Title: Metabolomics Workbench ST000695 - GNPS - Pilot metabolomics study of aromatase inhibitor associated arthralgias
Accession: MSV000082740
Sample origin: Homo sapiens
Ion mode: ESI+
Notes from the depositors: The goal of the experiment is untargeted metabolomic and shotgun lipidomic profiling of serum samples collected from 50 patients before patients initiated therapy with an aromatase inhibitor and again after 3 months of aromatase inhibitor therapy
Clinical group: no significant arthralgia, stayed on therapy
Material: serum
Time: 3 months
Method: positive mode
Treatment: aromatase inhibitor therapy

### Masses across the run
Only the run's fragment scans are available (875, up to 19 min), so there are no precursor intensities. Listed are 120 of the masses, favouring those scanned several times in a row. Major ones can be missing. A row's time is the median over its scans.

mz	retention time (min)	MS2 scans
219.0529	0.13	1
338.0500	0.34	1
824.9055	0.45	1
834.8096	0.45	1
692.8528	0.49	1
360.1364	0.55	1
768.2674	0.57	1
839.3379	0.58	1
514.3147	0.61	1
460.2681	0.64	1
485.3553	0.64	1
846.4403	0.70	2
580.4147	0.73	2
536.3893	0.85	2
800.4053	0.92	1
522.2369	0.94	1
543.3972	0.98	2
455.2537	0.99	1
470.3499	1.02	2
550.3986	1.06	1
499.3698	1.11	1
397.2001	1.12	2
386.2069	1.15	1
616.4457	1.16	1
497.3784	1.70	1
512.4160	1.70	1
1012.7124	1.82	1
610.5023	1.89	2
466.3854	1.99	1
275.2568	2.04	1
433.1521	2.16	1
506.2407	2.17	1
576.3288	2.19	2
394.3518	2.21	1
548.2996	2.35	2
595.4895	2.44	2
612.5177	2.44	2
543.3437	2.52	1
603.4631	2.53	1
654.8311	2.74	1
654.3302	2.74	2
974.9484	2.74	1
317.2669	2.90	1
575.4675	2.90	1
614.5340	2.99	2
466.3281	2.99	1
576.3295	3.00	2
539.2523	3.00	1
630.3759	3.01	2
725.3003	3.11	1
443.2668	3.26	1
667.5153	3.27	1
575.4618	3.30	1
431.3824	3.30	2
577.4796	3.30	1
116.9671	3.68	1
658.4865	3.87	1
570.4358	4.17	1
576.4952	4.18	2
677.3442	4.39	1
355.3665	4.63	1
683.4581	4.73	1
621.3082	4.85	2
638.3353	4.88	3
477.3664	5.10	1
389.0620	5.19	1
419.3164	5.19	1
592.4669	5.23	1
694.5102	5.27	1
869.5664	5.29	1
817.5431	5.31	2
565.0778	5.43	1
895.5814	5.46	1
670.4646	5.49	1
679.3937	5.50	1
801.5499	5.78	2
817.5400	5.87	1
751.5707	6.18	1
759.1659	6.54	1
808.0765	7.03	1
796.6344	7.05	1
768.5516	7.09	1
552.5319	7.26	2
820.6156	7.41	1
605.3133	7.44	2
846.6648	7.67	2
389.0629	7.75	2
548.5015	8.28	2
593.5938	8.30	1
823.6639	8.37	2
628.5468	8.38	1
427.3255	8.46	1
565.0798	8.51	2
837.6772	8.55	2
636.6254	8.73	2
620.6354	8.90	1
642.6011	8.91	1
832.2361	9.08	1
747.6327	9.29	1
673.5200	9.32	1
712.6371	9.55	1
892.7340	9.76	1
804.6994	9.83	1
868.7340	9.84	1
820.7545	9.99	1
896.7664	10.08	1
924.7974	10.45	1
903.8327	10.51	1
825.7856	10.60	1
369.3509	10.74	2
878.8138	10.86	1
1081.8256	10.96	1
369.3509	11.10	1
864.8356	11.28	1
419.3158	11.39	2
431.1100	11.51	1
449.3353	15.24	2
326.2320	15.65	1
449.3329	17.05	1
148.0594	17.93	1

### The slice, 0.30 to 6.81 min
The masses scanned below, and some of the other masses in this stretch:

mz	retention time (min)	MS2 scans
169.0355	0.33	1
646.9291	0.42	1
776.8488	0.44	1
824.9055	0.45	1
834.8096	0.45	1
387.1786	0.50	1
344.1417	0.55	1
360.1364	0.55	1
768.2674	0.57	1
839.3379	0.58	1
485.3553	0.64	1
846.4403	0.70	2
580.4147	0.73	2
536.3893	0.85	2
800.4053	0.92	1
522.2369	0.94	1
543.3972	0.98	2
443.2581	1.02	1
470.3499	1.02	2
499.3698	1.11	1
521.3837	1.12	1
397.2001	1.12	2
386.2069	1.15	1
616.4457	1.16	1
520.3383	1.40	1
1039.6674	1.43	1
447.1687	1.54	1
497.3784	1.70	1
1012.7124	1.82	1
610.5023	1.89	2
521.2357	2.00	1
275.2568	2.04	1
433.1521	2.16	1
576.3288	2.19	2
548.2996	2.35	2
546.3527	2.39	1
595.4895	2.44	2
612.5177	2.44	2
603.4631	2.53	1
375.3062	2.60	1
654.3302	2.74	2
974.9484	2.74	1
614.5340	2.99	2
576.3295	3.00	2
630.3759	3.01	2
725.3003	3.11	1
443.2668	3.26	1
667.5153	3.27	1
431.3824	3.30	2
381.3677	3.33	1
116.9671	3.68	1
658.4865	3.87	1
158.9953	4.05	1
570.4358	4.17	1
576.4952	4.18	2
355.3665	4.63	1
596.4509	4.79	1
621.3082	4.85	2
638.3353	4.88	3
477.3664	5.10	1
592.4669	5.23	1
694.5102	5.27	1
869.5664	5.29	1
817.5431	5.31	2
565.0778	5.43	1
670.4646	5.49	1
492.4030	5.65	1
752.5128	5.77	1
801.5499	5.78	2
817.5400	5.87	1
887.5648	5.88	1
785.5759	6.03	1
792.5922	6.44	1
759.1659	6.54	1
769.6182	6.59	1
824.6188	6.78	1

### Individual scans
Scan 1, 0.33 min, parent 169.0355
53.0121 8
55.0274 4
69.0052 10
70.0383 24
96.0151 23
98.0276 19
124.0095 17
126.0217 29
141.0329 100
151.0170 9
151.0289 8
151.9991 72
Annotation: Composition C5H5N4O3+; not identified further.

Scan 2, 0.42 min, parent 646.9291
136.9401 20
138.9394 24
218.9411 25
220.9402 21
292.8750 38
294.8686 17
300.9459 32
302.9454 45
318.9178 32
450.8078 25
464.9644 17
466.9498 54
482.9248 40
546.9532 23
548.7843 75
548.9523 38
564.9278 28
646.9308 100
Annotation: Reads as inorganic or metal-containing ion. (p = 0.80)

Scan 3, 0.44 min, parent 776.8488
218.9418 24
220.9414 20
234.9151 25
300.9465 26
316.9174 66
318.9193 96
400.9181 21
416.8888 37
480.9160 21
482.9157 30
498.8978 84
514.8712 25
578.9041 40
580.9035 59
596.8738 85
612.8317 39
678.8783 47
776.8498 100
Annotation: Precursor loses H3PO4 to 678.8783. No formula scored well. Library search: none.

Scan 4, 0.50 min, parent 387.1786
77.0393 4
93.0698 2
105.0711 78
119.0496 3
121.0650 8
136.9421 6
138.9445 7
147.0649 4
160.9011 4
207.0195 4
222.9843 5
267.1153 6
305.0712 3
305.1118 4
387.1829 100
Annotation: Tentatively Cc1ccc(C2OC3COC(c4ccc(C)cc4)OC3C(C(O)CO)O2)cc1 (C22H26O6, [M+H]+). (p = 0.62).
Ranked candidates for C22H26O6 [M+H]+: Cc1ccc(C2OC3COC(c4ccc(C)cc4)OC3C(C(O)CO)O2)cc1 (0.62) | Cc1ccccc1C1OC2COC(c3ccccc3C)OC2C(C(O)CO)O1 (0.03) | not listed (0.35)
Assigned peaks: m/z 387.1829 C22H27O6+ (precursor) | m/z 267.1153 C21H15+ | m/z 147.0649 C6H11O4+ | m/z 121.0650 C8H9O+ | m/z 105.0711 C8H9+ | m/z 77.0393 C6H5+

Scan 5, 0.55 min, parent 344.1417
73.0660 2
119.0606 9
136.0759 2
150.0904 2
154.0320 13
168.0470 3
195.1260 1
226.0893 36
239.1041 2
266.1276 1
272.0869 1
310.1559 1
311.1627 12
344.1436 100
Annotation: Level 2: C18H21N3O2S | [M+H]+ | COCCCOc1ccnc(CSc2nc3ccccc3[nH]2)c1C. Class: Benzimidazoles.
Assigned peaks: m/z 344.1436 C18H22N3O2S+ (precursor) | m/z 311.1627 C18H21N3O2+• | m/z 226.0893 C11H16NO2S+ (*SCc1nccc(OCCCOC)c1C) | m/z 168.0470 C8H10NOS+ | m/z 154.0320 C7H8NOS+ | m/z 150.0904 C9H12NO+ | m/z 136.0759 C8H10NO+ | m/z 119.0606 C7H7N2+ (*c1nc2ccccc2[nH]1) | m/z 73.0660 C4H9O+ (*CCCOC)

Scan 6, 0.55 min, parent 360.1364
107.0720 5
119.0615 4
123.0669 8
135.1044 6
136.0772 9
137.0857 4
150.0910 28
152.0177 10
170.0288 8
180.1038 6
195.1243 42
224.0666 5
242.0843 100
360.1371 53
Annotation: rabeprazole, C18H21N3O3S, [M+H]+, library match (level 2). SMILES COCCCOc1ccnc(CS(=O)c2nc3ccccc3[nH]2)c1C. Belongs to Organoheterocyclic compounds / Benzimidazoles.
Assigned peaks: m/z 360.1371 C18H22N3O3S+ (precursor) | m/z 242.0843 C11H16NO3S+ (*S(=O)Cc1nccc(OCCCOC)c1C) | m/z 195.1243 C11H17NO2+• | m/z 152.0177 C7H6NOS+ | m/z 150.0910 C9H12NO+ | m/z 119.0615 C7H7N2+ (*c1nc2ccccc2[nH]1)

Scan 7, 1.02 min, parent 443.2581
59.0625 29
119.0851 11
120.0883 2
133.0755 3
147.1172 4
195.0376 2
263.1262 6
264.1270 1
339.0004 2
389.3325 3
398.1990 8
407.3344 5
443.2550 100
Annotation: Small ions: 147.1172 C11H15+, 133.0755 C8H9N2+, 119.0851 C9H11+. No formula scored well. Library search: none.

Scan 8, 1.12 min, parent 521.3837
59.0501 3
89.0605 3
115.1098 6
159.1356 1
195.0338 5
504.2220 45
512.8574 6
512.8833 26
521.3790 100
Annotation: Small ions: 89.0605 C4H9O2+, 59.0501 C3H7O+. No formula scored well. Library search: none.

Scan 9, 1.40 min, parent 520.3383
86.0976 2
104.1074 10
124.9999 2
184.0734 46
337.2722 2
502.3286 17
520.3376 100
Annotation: Fragments are those of a lysophosphatidylcholine. Mass fits LPC 18:2, C26H50NO7P, as [M+H]+.
Assigned peaks: m/z 520.3376 C26H51NO7P+ (precursor) | m/z 502.3286 C26H49NO6P+ | m/z 184.0734 C5H15NO4P+ | m/z 124.9999 C2H6O4P+ | m/z 104.1074 C5H14NO+ | m/z 86.0976 C5H12N+

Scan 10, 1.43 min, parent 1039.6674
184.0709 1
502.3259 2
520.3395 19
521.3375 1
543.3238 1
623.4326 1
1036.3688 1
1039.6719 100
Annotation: Appears at about the same time as scan 9, and together they fit one molecule, C26H50NO7P, as [M+H]+ there and [2M+H]+ here. The ion is then C52H101N2O14P2+.

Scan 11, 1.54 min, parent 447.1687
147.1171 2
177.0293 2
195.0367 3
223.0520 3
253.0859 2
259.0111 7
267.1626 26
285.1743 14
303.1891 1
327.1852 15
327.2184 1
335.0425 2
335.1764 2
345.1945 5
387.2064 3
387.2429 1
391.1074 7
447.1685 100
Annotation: Precursor loses C4H8 to 391.1074. Small ions: 147.1171 C11H15+. No formula scored well. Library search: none.

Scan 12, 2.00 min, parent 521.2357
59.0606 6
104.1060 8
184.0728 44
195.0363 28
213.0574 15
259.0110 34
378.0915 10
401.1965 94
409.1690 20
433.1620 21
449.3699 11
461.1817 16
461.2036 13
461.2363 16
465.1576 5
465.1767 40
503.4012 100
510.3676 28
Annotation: Precursor loses C4H8 to 465.1767. Small ions: 104.1060 C5H14NO+, 59.0606 C2H7N2+. No formula scored well. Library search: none.

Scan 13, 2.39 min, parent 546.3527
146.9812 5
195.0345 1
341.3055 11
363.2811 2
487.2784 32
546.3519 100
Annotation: C26H54NO7P, [M+Na]+: LPC 18:0 or an isomer (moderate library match).
Assigned peaks: m/z 546.3519 C26H54NNaO7P+ (precursor) | m/z 487.2784 C23H45NaO7P+ | m/z 341.3055 C21H41O3+ | m/z 146.9812 C2H5NaO4P+

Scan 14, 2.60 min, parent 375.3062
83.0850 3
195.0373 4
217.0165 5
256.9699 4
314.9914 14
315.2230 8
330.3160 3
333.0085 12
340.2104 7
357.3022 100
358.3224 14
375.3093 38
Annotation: Likely formula C21H42O5 ([M+H]+, ion C21H43O5+). A better scan would help confirm this. (p = 0.79).
Ranked candidates for C21H42O5 [M+H]+: [3-hydroxy-2,2-bis(hydroxymethyl)propyl] hexadecanoate, CCCCCCCCCCCCCCCC(=O)OCC(CO)(CO)CO (0.14) | not listed (0.86)
Assigned peaks: m/z 375.3093 C21H43O5+ (precursor) | m/z 357.3022 C21H41O4+

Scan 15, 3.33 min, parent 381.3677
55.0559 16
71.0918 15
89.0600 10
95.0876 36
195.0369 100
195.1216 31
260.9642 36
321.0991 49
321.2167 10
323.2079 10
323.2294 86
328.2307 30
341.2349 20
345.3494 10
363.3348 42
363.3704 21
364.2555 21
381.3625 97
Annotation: Precursor loses 2 H2O to 345.3494. Small ions: 89.0600 C4H9O2+. No formula scored well. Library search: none.

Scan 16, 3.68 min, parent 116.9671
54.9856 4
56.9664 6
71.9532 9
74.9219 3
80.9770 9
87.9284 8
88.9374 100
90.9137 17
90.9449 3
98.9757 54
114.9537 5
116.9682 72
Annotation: Reads as inorganic or metal-containing ion. (p = 0.80)

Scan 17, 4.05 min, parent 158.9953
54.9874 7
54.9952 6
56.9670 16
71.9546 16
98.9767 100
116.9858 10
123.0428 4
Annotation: Reads as inorganic or metal-containing ion. (p = 0.80)

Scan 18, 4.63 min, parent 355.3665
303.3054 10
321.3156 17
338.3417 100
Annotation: Composition C22H47N2O+; not identified further. (p = 0.97).
Assigned peaks: m/z 338.3417 C22H44NO+

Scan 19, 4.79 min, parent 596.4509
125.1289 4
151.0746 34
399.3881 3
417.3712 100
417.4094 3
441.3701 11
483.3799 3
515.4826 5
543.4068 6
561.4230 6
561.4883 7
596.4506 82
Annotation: Likely formula C34H58O7 ([M+NH4]+, ion C34H62NO7+). (p = 0.95). Class: Prenol lipids.
Ranked candidates for C34H58O7 [M+NH4]+: Cc1c(OC2OC(CO)C(O)C(O)C2O)cc2c(c1C)OC(C)(CCCC(C)CCCC(C)CCCC(C)C)CC2 (in silico) (0.08) | Cc1c(C)c2c(c(C3OC(CO)C(O)C(O)C3O)c1O)CCC(C)(CCCC(C)CCCC(C)CCCC(C)C)O2 (0.05) | not listed (0.87)
Assigned peaks: m/z 596.4506 C34H62NO7+ (precursor) | m/z 543.4068 C34H55O5+ | m/z 417.3712 C28H49O2+ | m/z 151.0746 C9H11O2+

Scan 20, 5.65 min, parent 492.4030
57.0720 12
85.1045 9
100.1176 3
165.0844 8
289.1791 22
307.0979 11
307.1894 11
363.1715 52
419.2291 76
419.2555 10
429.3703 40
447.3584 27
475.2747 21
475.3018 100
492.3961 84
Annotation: Ion formula probably C30H54NO4+. This ion alone may not settle the call.

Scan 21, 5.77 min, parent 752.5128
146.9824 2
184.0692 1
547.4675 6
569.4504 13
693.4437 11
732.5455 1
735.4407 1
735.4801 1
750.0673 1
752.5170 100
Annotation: Likely formula C40H76NO8P ([M+Na]+, ion C40H76NNaO8P+). (p = 0.96).
Assigned peaks: m/z 752.5170 C40H76NNaO8P+ (precursor) | m/z 693.4437 C37H67NaO8P+ | m/z 146.9824 C2H5NaO4P+

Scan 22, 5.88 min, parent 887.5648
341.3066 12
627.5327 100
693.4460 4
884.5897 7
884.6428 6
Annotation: Likely formula C47H83O13P ([M+H]+, ion C47H84O13P+). (p = 0.98). Class: Glycerophospholipids.
Assigned peaks: m/z 627.5327 C41H71O4+ | m/z 341.3066 C21H41O3+

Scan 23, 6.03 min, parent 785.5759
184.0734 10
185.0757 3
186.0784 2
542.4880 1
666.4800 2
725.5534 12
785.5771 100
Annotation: Ion formula probably C43H82N2O8P+.
Assigned peaks: m/z 785.5771 C43H82N2O8P+ (precursor) | m/z 725.5534 C42H78O7P+ | m/z 184.0734 C5H15NO4P+

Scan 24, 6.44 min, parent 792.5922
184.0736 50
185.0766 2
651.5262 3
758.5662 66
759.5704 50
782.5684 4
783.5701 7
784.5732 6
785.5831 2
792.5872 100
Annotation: Probably PC O-38:6, C46H82NO7P, as [M+H]+. (p = 0.87).
Assigned peaks: m/z 792.5872 C46H83NO7P+ (precursor) | m/z 758.5662 C46H79O6P+• | m/z 184.0736 C5H15NO4P+

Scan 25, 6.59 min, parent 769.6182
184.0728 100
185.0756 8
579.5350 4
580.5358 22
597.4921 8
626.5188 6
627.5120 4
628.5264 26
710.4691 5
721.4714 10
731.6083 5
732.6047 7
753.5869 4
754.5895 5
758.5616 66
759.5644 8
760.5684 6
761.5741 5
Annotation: Ion formula probably C44H86N2O6P+. (p = 0.53).
Assigned peaks: m/z 731.6083 C41H84N2O6P+ | m/z 184.0728 C5H15NO4P+

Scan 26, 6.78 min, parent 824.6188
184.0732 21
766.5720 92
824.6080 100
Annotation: Ion formula probably C47H87NO8P+. A better scan would help confirm this. (p = 0.70).
Assigned peaks: m/z 824.6080 C47H87NO8P+ (precursor) | m/z 766.5720 C44H81NO7P+ | m/z 184.0732 C5H15NO4P+

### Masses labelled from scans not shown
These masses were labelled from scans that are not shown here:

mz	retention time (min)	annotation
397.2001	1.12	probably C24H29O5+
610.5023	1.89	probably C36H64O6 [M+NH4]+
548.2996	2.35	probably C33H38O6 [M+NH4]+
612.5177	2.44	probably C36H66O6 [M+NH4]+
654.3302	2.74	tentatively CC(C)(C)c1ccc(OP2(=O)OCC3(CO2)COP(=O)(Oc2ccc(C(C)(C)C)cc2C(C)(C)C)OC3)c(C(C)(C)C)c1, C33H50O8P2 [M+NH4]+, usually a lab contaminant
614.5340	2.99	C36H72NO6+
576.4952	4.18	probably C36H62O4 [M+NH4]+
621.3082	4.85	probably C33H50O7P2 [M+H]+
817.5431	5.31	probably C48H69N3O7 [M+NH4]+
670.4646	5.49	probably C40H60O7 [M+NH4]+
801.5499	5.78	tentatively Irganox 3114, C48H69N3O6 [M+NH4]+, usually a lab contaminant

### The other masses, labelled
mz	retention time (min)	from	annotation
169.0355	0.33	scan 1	probably C5H5N4O3+
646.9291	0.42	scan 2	probably an inorganic or metal-containing ion
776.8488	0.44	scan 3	unassigned
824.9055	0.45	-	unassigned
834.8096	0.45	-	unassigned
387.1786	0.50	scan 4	tentatively Cc1ccc(C2OC3COC(c4ccc(C)cc4)OC3C(C(O)CO)O2)cc1, C22H26O6 [M+H]+
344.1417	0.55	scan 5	putatively COCCCOc1ccnc(CSc2nc3ccccc3[nH]2)c1C, C18H21N3O2S [M+H]+
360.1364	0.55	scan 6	putatively rabeprazole, C18H21N3O3S [M+H]+
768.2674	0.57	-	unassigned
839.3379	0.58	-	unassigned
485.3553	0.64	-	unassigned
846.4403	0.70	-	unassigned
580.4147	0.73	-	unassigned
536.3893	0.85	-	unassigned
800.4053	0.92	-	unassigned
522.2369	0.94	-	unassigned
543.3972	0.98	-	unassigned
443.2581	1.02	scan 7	unassigned
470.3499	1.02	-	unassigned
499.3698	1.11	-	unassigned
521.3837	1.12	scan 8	unassigned
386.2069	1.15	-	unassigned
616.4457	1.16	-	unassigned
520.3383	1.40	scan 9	LPC 18:2, C26H50NO7P [M+H]+
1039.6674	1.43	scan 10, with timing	probably [2M+H]+ of the molecule that gives 520.3383 (LPC 18:2)
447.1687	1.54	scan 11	unassigned
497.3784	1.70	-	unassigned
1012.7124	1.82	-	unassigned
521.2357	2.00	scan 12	unassigned
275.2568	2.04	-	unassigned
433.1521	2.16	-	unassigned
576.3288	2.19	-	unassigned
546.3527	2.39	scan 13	tentatively LPC 18:0 or an isomer, C26H54NO7P [M+Na]+
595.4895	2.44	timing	probably [M+H]+ of the molecule that gives 612.5177 (C36H66O6)
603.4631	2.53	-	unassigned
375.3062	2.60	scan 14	probably C21H42O5 [M+H]+
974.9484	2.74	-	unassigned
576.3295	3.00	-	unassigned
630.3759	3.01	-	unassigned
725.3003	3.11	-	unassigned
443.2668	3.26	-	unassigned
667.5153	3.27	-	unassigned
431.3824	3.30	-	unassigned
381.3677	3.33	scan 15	unassigned
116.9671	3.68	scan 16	probably an inorganic or metal-containing ion
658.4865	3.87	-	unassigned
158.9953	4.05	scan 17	probably an inorganic or metal-containing ion
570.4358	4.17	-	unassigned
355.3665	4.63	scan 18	C22H47N2O+
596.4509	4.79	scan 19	probably C34H58O7 [M+NH4]+
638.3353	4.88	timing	probably [M+NH4]+ of the molecule that gives 621.3082 (C33H50O7P2)
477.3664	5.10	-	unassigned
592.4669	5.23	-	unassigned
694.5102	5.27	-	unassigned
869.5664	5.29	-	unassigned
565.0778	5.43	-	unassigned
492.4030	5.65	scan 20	tentatively C30H54NO4+
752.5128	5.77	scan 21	probably C40H76NO8P [M+Na]+
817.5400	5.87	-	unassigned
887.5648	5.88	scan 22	probably C47H83O13P [M+H]+
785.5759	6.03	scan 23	tentatively C43H82N2O8P+
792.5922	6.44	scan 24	likely PC O-38:6, C46H82NO7P [M+H]+
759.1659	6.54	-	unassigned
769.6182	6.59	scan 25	tentatively C44H86N2O6P+
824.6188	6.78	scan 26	tentatively C47H87NO8P+

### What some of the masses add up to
- At 1.40 min, 2 masses probably come from one molecule, LPC 18:2 (C26H50NO7P): 520.3383 [M+H]+ and 1039.6674 [2M+H]+.
- At 2.44 min, 2 masses probably come from one molecule, C36H66O6: 612.5177 [M+NH4]+ and 595.4895 [M+H]+.
- At 4.85 min, 2 masses probably come from one molecule, C33H50O7P2: 621.3082 [M+H]+ and 638.3353 [M+NH4]+.